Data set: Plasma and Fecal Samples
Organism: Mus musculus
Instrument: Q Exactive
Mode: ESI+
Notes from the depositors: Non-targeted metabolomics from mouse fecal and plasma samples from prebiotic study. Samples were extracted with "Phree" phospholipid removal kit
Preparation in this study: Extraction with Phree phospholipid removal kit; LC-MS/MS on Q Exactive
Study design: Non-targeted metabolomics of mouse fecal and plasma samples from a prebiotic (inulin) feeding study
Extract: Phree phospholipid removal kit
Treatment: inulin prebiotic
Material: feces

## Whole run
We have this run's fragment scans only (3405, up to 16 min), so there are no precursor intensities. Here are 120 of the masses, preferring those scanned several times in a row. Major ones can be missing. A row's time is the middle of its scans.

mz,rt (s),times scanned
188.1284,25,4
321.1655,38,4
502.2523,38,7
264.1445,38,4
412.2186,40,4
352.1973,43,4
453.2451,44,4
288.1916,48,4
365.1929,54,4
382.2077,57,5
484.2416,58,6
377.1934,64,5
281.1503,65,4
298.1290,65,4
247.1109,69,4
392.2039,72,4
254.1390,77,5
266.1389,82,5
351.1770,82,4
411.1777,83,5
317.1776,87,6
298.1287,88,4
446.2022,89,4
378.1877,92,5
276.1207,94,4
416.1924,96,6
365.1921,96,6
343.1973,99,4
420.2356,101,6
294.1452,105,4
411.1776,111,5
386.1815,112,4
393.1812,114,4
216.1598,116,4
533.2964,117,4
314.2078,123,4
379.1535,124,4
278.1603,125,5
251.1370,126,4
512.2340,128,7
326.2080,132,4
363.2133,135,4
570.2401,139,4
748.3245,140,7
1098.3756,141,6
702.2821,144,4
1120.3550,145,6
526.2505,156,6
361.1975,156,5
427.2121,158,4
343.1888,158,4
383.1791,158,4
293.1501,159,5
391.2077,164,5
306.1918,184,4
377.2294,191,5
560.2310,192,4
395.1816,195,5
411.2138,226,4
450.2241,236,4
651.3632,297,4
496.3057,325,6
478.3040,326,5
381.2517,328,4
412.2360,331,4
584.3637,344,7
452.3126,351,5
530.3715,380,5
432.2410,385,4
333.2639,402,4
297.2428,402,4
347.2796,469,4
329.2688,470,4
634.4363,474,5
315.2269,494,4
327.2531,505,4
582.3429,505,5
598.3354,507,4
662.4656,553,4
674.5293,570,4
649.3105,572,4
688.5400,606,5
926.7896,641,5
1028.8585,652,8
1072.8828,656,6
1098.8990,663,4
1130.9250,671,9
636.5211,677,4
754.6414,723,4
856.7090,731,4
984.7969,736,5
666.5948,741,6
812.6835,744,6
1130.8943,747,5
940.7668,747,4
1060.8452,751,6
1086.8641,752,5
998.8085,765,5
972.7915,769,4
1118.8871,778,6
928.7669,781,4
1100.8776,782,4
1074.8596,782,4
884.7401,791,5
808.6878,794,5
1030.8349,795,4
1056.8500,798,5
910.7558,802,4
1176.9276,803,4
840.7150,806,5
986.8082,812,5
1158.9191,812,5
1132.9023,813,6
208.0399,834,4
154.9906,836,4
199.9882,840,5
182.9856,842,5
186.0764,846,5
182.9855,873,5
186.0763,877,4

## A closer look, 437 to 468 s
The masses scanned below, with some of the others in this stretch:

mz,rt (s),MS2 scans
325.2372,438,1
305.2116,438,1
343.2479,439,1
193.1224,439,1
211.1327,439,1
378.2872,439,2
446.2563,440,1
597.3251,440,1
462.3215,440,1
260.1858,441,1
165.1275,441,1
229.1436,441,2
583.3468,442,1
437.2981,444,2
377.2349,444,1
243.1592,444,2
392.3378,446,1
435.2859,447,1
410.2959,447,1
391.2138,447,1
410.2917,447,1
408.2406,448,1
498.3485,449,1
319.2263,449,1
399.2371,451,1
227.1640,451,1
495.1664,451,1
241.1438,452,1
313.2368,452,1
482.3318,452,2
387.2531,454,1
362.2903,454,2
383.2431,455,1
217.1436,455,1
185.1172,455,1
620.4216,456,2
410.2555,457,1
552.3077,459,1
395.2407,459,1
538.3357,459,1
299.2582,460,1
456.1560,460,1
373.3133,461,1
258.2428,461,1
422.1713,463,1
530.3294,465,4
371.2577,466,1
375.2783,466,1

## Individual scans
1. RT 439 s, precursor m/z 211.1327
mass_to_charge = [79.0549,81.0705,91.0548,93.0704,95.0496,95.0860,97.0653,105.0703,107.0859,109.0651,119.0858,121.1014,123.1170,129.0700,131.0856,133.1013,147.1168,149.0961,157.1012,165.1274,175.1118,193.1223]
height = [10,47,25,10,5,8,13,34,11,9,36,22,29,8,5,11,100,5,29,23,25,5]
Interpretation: A weak lead: FA 12:2;O2, C12H20O4, [M+H-H2O]+.
Peaks:
- 79.0549: C6H7+
- 81.0705: C6H9+
- 91.0548: C7H7+
- 93.0704: C7H9+
- 95.0496: C6H7O+
- 95.0860: C7H11+
- 97.0653: C6H9O+
- 105.0703: C8H9+
- 107.0859: C8H11+
- 109.0651: C7H9O+
- 119.0858: C9H11+ (C3H8O3 lost)
- 121.1014: C9H13+ (C3H6O3 lost)
- 123.1170: C9H15+ (C3H4O3 lost)
- 129.0700: C10H9+
- 131.0856: C10H11+
- 133.1013: C10H13+ (C2H6O3 lost)
- 147.1168: C11H15+ (CH2O2 + H2O lost)
- 149.0961: C10H13O+ (C2H6O2 lost)
- 157.1012: C12H13+ (3 H2O lost)
- 165.1274: C11H17O+ (CH2O2 lost)
- 175.1118: C12H15O+ (2 H2O lost)
- 193.1223: C12H17O2+ (H2O lost)

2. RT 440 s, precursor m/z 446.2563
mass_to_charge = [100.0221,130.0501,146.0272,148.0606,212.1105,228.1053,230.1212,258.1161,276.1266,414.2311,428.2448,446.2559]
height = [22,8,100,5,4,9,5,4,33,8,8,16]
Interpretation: Formula candidates: C22H40NO6S+, score 0.69. If right, neutral C22H39NO6S, [M+H]+. If C22H40NO6S+: assigned ions: 414.2311 C21H36NO5S+, 276.1266 C12H22NO4S+, 258.1161 C12H20NO3S+, 230.1212 C11H20NO2S+, 228.1053 C11H18NO2S+, 212.1105 C11H18NOS+, 148.0606 C5H10NO4+, 146.0272 C5H8NO2S+, 130.0501 C5H8NO3+, 100.0221 C4H6NS+.

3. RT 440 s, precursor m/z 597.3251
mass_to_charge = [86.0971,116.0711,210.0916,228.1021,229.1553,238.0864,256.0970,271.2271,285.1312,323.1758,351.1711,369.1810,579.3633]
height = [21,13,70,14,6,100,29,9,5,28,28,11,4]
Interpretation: Low-mass fragments fit 116.0711 C5H10NO2+, 86.0971 C5H12N+. Commonly read as 86.0971 (leucine or isoleucine immonium), though other structures fit.

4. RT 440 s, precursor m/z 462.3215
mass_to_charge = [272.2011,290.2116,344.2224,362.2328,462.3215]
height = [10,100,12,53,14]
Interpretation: The ion is C27H44NO5+. Likely class: Steroids and steroid derivatives. This scan alone may not settle the call.
Peaks:
- 272.2011: C18H26NO+
- 290.2116: C18H28NO2+
- 344.2224: C21H30NO3+
- 362.2328: C21H32NO4+
- 462.3215: precursor

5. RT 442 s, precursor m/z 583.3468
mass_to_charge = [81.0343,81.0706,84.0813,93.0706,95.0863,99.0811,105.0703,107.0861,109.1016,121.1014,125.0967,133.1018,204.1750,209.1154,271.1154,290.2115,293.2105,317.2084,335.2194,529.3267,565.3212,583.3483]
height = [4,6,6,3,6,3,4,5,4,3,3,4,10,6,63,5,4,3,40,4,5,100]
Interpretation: Low-mass fragments fit 133.1018 C10H13+, 125.0967 C8H13O+, 121.1014 C9H13+, 109.1016 C8H13+, 107.0861 C8H11+, 105.0703 C8H9+, 95.0863 C7H11+, 84.0813 C5H10N+, 81.0706 C6H9+, 81.0343 C5H5O+.

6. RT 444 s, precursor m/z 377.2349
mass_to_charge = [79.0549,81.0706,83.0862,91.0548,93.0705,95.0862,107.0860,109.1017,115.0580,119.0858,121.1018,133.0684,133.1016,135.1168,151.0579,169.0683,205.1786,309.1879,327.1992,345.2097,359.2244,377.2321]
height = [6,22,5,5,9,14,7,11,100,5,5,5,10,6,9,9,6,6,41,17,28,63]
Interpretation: Formula candidates: C19H37O5S+, score 0.20. Precursor loses H2O to 359.2244, CH4O to 345.2097. Low-mass fragments fit 135.1168 C10H15+, 133.1016 C10H13+, 121.1018 C9H13+, 119.0858 C9H11+, 109.1017 C8H13+, 107.0860 C8H11+, 95.0862 C7H11+, 93.0705 C7H9+, 81.0706 C6H9+, 79.0549 C6H7+.

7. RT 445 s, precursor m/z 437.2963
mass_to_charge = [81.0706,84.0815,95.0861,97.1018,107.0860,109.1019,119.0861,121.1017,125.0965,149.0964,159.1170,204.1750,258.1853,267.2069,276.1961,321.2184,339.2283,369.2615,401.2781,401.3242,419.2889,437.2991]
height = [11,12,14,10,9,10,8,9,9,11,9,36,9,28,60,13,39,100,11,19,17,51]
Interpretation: Low-mass fragments fit 159.1170 C12H15+, 149.0964 C10H13O+, 125.0965 C8H13O+, 121.1017 C9H13+, 119.0861 C9H11+, 109.1019 C8H13+, 107.0860 C8H11+, 97.1018 C7H13+, 95.0861 C7H11+, 84.0815 C5H10N+, 81.0706 C6H9+.

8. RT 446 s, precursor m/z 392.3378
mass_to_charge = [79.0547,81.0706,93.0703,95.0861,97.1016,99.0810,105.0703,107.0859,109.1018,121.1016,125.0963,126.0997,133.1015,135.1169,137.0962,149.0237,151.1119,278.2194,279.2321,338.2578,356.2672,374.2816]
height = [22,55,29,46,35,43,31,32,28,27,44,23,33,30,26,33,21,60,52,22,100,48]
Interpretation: Low-mass fragments fit 135.1169 C10H15+, 133.1015 C10H13+, 125.0963 C8H13O+, 121.1016 C9H13+, 109.1018 C8H13+, 107.0859 C8H11+, 105.0703 C8H9+, 99.0810 C6H11O+, 97.1016 C7H13+, 95.0861 C7H11+, 93.0703 C7H9+, 81.0706 C6H9+, 79.0547 C6H7+.

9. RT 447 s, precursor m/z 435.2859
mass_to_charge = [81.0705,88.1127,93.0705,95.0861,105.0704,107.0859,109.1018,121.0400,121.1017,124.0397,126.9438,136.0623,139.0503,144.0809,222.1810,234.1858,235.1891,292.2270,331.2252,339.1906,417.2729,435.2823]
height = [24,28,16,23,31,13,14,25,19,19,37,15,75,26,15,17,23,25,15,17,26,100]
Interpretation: C24H39N2O5+; most likely C24H38N2O5 as [M+H]+. No structure assigned. This scan alone may not settle the call.
Peaks:
- 81.0705: C6H9+
- 88.1127: C5H14N+
- 93.0705: C7H9+
- 95.0861: C7H11+
- 105.0704: C8H9+
- 107.0859: C8H11+
- 109.1018: C8H13+
- 121.0400: C6H5N2O+
- 121.1017: C9H13+
- 124.0397: C6H6NO2+
- 139.0503: C6H7N2O2+
- 144.0809: C10H10N+
- 234.1858: C15H24NO+
- 292.2270: C18H30NO2+
- 331.2252: C16H31N2O5+
- 339.1906: C17H27N2O5+ (C7H12 lost)
- 435.2823: precursor

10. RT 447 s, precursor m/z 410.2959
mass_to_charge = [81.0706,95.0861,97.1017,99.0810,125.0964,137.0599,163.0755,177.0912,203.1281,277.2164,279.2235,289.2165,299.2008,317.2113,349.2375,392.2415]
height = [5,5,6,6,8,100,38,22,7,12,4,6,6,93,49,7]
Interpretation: Low-mass fragments fit 125.0964 C8H13O+, 99.0810 C6H11O+, 97.1017 C7H13+, 81.0706 C6H9+.

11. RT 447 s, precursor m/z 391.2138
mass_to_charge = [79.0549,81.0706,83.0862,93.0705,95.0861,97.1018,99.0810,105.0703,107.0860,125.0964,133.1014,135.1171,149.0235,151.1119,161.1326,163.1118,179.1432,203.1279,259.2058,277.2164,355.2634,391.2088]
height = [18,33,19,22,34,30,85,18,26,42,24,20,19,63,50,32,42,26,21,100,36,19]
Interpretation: Low-mass fragments fit 161.1326 C12H17+, 135.1171 C10H15+, 133.1014 C10H13+, 125.0964 C8H13O+, 107.0860 C8H11+, 105.0703 C8H9+, 99.0810 C6H11O+, 97.1018 C7H13+, 95.0861 C7H11+, 93.0705 C7H9+, 83.0862 C6H11+, 81.0706 C6H9+, 79.0549 C6H7+.

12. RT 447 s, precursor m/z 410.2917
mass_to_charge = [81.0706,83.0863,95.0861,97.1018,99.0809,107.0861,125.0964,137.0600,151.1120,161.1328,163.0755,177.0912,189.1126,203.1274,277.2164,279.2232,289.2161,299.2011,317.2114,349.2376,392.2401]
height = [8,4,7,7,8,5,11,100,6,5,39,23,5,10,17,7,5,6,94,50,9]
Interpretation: Formula candidates: C23H40NO5+, score 0.55. If C23H40NO5+: peaks explained: 349.2376 C21H33O4+, 317.2114 C20H29O3+, 299.2011 C20H27O2+, 289.2161 C19H29O2+, 277.2164 C18H29O2+, 203.1274 C10H19O4+, 189.1126 C9H17O4+, 177.0912 C11H13O2+, 163.0755 C10H11O2+, 161.1328 C12H17+, 151.1120 C10H15O+, 137.0600 C8H9O2+, 125.0964 C8H13O+, 107.0861 C8H11+, 99.0809 C6H11O+, 97.1018 C7H13+, 95.0861 C7H11+, 83.0863 C6H11+, 81.0706 C6H9+.

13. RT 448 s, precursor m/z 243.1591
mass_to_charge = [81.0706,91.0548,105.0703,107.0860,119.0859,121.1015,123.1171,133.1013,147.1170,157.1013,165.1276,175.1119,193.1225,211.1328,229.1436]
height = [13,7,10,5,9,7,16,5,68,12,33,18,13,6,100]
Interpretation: A weak lead: FA 12:2;O2 methyl ester, C13H22O4, [M+H]+.
Peaks:
- 81.0706: C6H9+
- 91.0548: C7H7+
- 105.0703: C8H9+
- 107.0860: C8H11+
- 119.0859: C9H11+
- 121.1015: C9H13+
- 123.1171: C9H15+
- 133.1013: C10H13+
- 147.1170: C11H15+
- 157.1013: C12H13+
- 165.1276: C11H17O+ (C2H6O3 lost)
- 175.1119: C12H15O+
- 193.1225: C12H17O2+
- 211.1328: C12H19O3+ (CH4O lost)
- 229.1436: C12H21O4+ (CH2 lost)

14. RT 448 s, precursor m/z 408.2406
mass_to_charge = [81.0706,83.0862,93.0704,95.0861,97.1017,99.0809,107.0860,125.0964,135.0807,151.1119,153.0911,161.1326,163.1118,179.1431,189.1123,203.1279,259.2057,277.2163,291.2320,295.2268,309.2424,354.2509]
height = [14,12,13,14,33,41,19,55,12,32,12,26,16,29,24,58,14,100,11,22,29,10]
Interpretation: Formula candidates: C19H38NO6S+, score 0.54. If C19H38NO6S+: assigned ions: 309.2424 C19H33O3+, 295.2268 C18H31O3+, 277.2163 C18H29O2+, 259.2057 C18H27O+, 203.1279 C10H19O4+, 189.1123 C9H17O4+, 179.1431 C12H19O+, 163.1118 C11H15O+, 161.1326 C12H17+, 153.0911 C9H13O2+, 151.1119 C10H15O+, 135.0807 C9H11O+, 125.0964 C8H13O+, 107.0860 C8H11+, 99.0809 C6H11O+, 97.1017 C7H13+, 95.0861 C7H11+, 93.0704 C7H9+, 83.0862 C6H11+, 81.0706 C6H9+.

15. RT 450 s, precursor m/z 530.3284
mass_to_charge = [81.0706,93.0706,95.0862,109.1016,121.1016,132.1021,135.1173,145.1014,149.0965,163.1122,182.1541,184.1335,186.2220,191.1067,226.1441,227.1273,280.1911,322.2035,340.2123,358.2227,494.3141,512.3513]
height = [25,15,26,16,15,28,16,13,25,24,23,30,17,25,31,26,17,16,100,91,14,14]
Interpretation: Low-mass fragments fit 163.1122 C11H15O+, 149.0965 C10H13O+, 145.1014 C11H13+, 135.1173 C10H15+, 132.1021 C6H14NO2+, 121.1016 C9H13+, 109.1016 C8H13+, 95.0862 C7H11+, 93.0706 C7H9+, 81.0706 C6H9+.

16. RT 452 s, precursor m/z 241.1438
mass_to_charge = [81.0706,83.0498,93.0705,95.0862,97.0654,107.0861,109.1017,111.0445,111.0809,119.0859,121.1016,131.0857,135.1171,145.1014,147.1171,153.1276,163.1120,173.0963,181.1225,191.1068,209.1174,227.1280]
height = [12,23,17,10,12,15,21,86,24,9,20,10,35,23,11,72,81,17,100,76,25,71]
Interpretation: C13H21O4+; most likely C13H20O4 as [M+H]+. No structure assigned.
Peaks:
- 81.0706: C6H9+
- 83.0498: C5H7O+
- 93.0705: C7H9+
- 95.0862: C7H11+
- 97.0654: C6H9O+
- 107.0861: C8H11+
- 109.1017: C8H13+
- 111.0445: C6H7O2+
- 111.0809: C7H11O+
- 119.0859: C9H11+
- 121.1016: C9H13+
- 131.0857: C10H11+
- 135.1171: C10H15+
- 145.1014: C11H13+
- 147.1171: C11H15+ (C2H6O4 lost)
- 153.1276: C10H17O+ (C3H4O3 lost)
- 163.1120: C11H15O+ (C2H6O3 lost)
- 173.0963: C12H13O+
- 181.1225: C11H17O2+ (C2H4O2 lost)
- 191.1068: C12H15O2+
- 209.1174: C12H17O3+ (CH4O lost)
- 227.1280: C12H19O4+ (CH2 lost)
Chance of each structure for C13H20O4 [M+H]+:
- methyl 7-(3-hydroxy-5-oxocyclopenten-1-yl)heptanoate, COC(=O)CCCCCCC1=CC(O)CC1=O: 9%
- methyl 7-(2,5-dioxocyclopentyl)heptanoate, COC(=O)CCCCCCC1C(=O)CCC1=O: 9%
- methyl 7-(2-methyl-5-oxo-2H-furan-4-yl)heptanoate, COC(=O)CCCCCCC1=CC(C)OC1=O: 4%
- methyl 7-(4-hydroxy-5-oxocyclopenten-1-yl)heptanoate, COC(=O)CCCCCCC1=CCC(O)C1=O: 4%
- something else: 74%

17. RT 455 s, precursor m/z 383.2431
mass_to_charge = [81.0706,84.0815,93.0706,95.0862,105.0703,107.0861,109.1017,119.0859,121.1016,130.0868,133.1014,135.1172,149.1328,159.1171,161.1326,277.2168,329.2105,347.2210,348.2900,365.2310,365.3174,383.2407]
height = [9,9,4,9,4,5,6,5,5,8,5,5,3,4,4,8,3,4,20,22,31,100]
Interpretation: Low-mass fragments fit 161.1326 C12H17+, 159.1171 C12H15+, 149.1328 C11H17+, 135.1172 C10H15+, 133.1014 C10H13+, 130.0868 C6H12NO2+, 121.1016 C9H13+, 119.0859 C9H11+, 109.1017 C8H13+, 107.0861 C8H11+, 105.0703 C8H9+, 95.0862 C7H11+, 93.0706 C7H9+, 84.0815 C5H10N+, 81.0706 C6H9+. Commonly read as 84.0815 (lysine or pipecolate immonium), though other structures fit.

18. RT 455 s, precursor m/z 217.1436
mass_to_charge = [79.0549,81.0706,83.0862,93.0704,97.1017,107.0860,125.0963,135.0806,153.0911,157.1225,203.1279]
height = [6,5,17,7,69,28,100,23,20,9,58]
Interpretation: Likely Dimethyl azelate, COC(=O)CCCCCCCC(=O)OC (C11H20O4, [M+H]+). Likely class: Fatty Acyls.
Peaks:
- 79.0549: C6H7+
- 81.0706: C6H9+
- 83.0862: C6H11+
- 93.0704: C7H9+
- 97.1017: C7H13+
- 107.0860: C8H11+
- 125.0963: C8H13O+ (C3H8O3 lost)
- 135.0806: C9H11O+
- 153.0911: C9H13O2+
- 157.1225: C9H17O2+ from *CCCCCCCC(=O)OC
- 203.1279: C10H19O4+ (CH2 lost)
Chance of each structure for C11H20O4 [M+H]+:
- Dimethyl azelate, COC(=O)CCCCCCCC(=O)OC: 71%
- 10-Methoxy-10-oxodecanoic acid, COC(=O)CCCCCCCCC(=O)O: 4%
- something else: 25%

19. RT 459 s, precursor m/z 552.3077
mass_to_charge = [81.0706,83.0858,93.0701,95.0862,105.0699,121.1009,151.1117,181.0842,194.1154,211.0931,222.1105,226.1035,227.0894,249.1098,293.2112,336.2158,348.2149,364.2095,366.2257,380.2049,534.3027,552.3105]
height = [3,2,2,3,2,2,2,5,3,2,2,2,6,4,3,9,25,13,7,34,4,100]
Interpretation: Low-mass fragments fit 121.1009 C9H13+, 105.0699 C8H9+, 95.0862 C7H11+, 93.0701 C7H9+, 83.0858 C6H11+, 81.0706 C6H9+.

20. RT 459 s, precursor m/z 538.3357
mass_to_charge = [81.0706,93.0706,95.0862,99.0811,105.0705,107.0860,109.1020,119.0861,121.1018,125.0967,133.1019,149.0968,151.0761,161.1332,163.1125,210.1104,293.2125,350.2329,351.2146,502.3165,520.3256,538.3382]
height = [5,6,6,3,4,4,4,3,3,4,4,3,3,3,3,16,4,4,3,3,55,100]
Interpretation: Formula candidates: C29H48NO8+, score 0.71. If C29H48NO8+: assigned product ions: 520.3256 C29H46NO7+, 502.3165 C29H44NO6+, 350.2329 C20H32NO4+, 293.2125 C18H29O3+, 163.1125 C11H15O+, 161.1332 C12H17+, 151.0761 C9H11O2+, 149.0968 C10H13O+, 133.1019 C10H13+, 125.0967 C8H13O+, 121.1018 C9H13+, 119.0861 C9H11+, 109.1020 C8H13+, 107.0860 C8H11+, 105.0705 C8H9+, 99.0811 C6H11O+, 95.0862 C7H11+, 93.0706 C7H9+, 81.0706 C6H9+. Precursor loses H2O to 520.3256.

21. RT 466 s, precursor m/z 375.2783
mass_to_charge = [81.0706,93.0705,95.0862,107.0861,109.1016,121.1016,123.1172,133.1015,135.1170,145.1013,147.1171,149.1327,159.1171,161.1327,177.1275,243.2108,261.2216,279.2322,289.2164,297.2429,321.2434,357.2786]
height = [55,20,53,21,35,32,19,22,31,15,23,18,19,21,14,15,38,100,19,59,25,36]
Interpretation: Low-mass fragments fit 161.1327 C12H17+, 159.1171 C12H15+, 149.1327 C11H17+, 147.1171 C11H15+, 145.1013 C11H13+, 135.1170 C10H15+, 133.1015 C10H13+, 123.1172 C9H15+, 121.1016 C9H13+, 109.1016 C8H13+, 107.0861 C8H11+, 95.0862 C7H11+, 93.0705 C7H9+, 81.0706 C6H9+.

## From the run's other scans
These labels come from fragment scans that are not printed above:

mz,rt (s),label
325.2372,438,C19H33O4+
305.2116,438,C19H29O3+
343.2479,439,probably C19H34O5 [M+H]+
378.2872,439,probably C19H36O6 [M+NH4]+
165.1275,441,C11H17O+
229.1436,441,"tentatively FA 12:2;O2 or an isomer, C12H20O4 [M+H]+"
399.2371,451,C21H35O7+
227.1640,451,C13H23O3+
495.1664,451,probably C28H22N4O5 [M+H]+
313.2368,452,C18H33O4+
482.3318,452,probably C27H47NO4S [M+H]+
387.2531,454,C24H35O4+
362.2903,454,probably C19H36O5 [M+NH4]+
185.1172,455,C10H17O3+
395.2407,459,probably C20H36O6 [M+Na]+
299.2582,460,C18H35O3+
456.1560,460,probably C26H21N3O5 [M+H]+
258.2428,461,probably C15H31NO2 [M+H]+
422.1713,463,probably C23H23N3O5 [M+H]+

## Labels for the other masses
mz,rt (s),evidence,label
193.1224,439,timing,probably [M+H-2H2O]+ of the molecule that gives 229.1436 (tentatively FA 12:2;O2 or an isomer)
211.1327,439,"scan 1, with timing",probably [M+H-H2O]+ of the molecule that gives 229.1436 (tentatively FA 12:2;O2 or an isomer)
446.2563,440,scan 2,no label
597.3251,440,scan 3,no label
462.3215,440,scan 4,probably C27H44NO5+
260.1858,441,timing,probably [M+NH4]+ of the molecule that gives 243.1592 (tentatively FA 12:2;O2 methyl ester)
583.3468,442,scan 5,no label
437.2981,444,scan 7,no label
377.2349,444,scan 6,no label
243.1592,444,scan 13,"tentatively FA 12:2;O2 methyl ester, C13H22O4 [M+H]+"
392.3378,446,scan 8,no label
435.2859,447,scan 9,probably C24H38N2O5 [M+H]+
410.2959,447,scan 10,no label
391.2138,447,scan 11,no label
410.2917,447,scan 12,no label
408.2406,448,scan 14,no label
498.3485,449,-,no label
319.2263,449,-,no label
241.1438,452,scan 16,probably C13H20O4 [M+H]+
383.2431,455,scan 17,no label
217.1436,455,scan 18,"likely Dimethyl azelate, C11H20O4 [M+H]+"
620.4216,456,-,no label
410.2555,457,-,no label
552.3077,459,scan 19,no label
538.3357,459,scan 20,no label
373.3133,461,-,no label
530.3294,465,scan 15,no label
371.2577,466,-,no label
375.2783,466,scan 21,no label

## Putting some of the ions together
- At 441 s, 3 masses probably come from one molecule, tentatively FA 12:2;O2 or an isomer (C12H20O4): 229.1436 [M+H]+, 211.1327 [M+H-H2O]+ and 193.1224 [M+H-2H2O]+.
- At 444 s, 2 masses probably come from one molecule, tentatively FA 12:2;O2 methyl ester (C13H22O4): 243.1592 [M+H]+ and 260.1858 [M+NH4]+.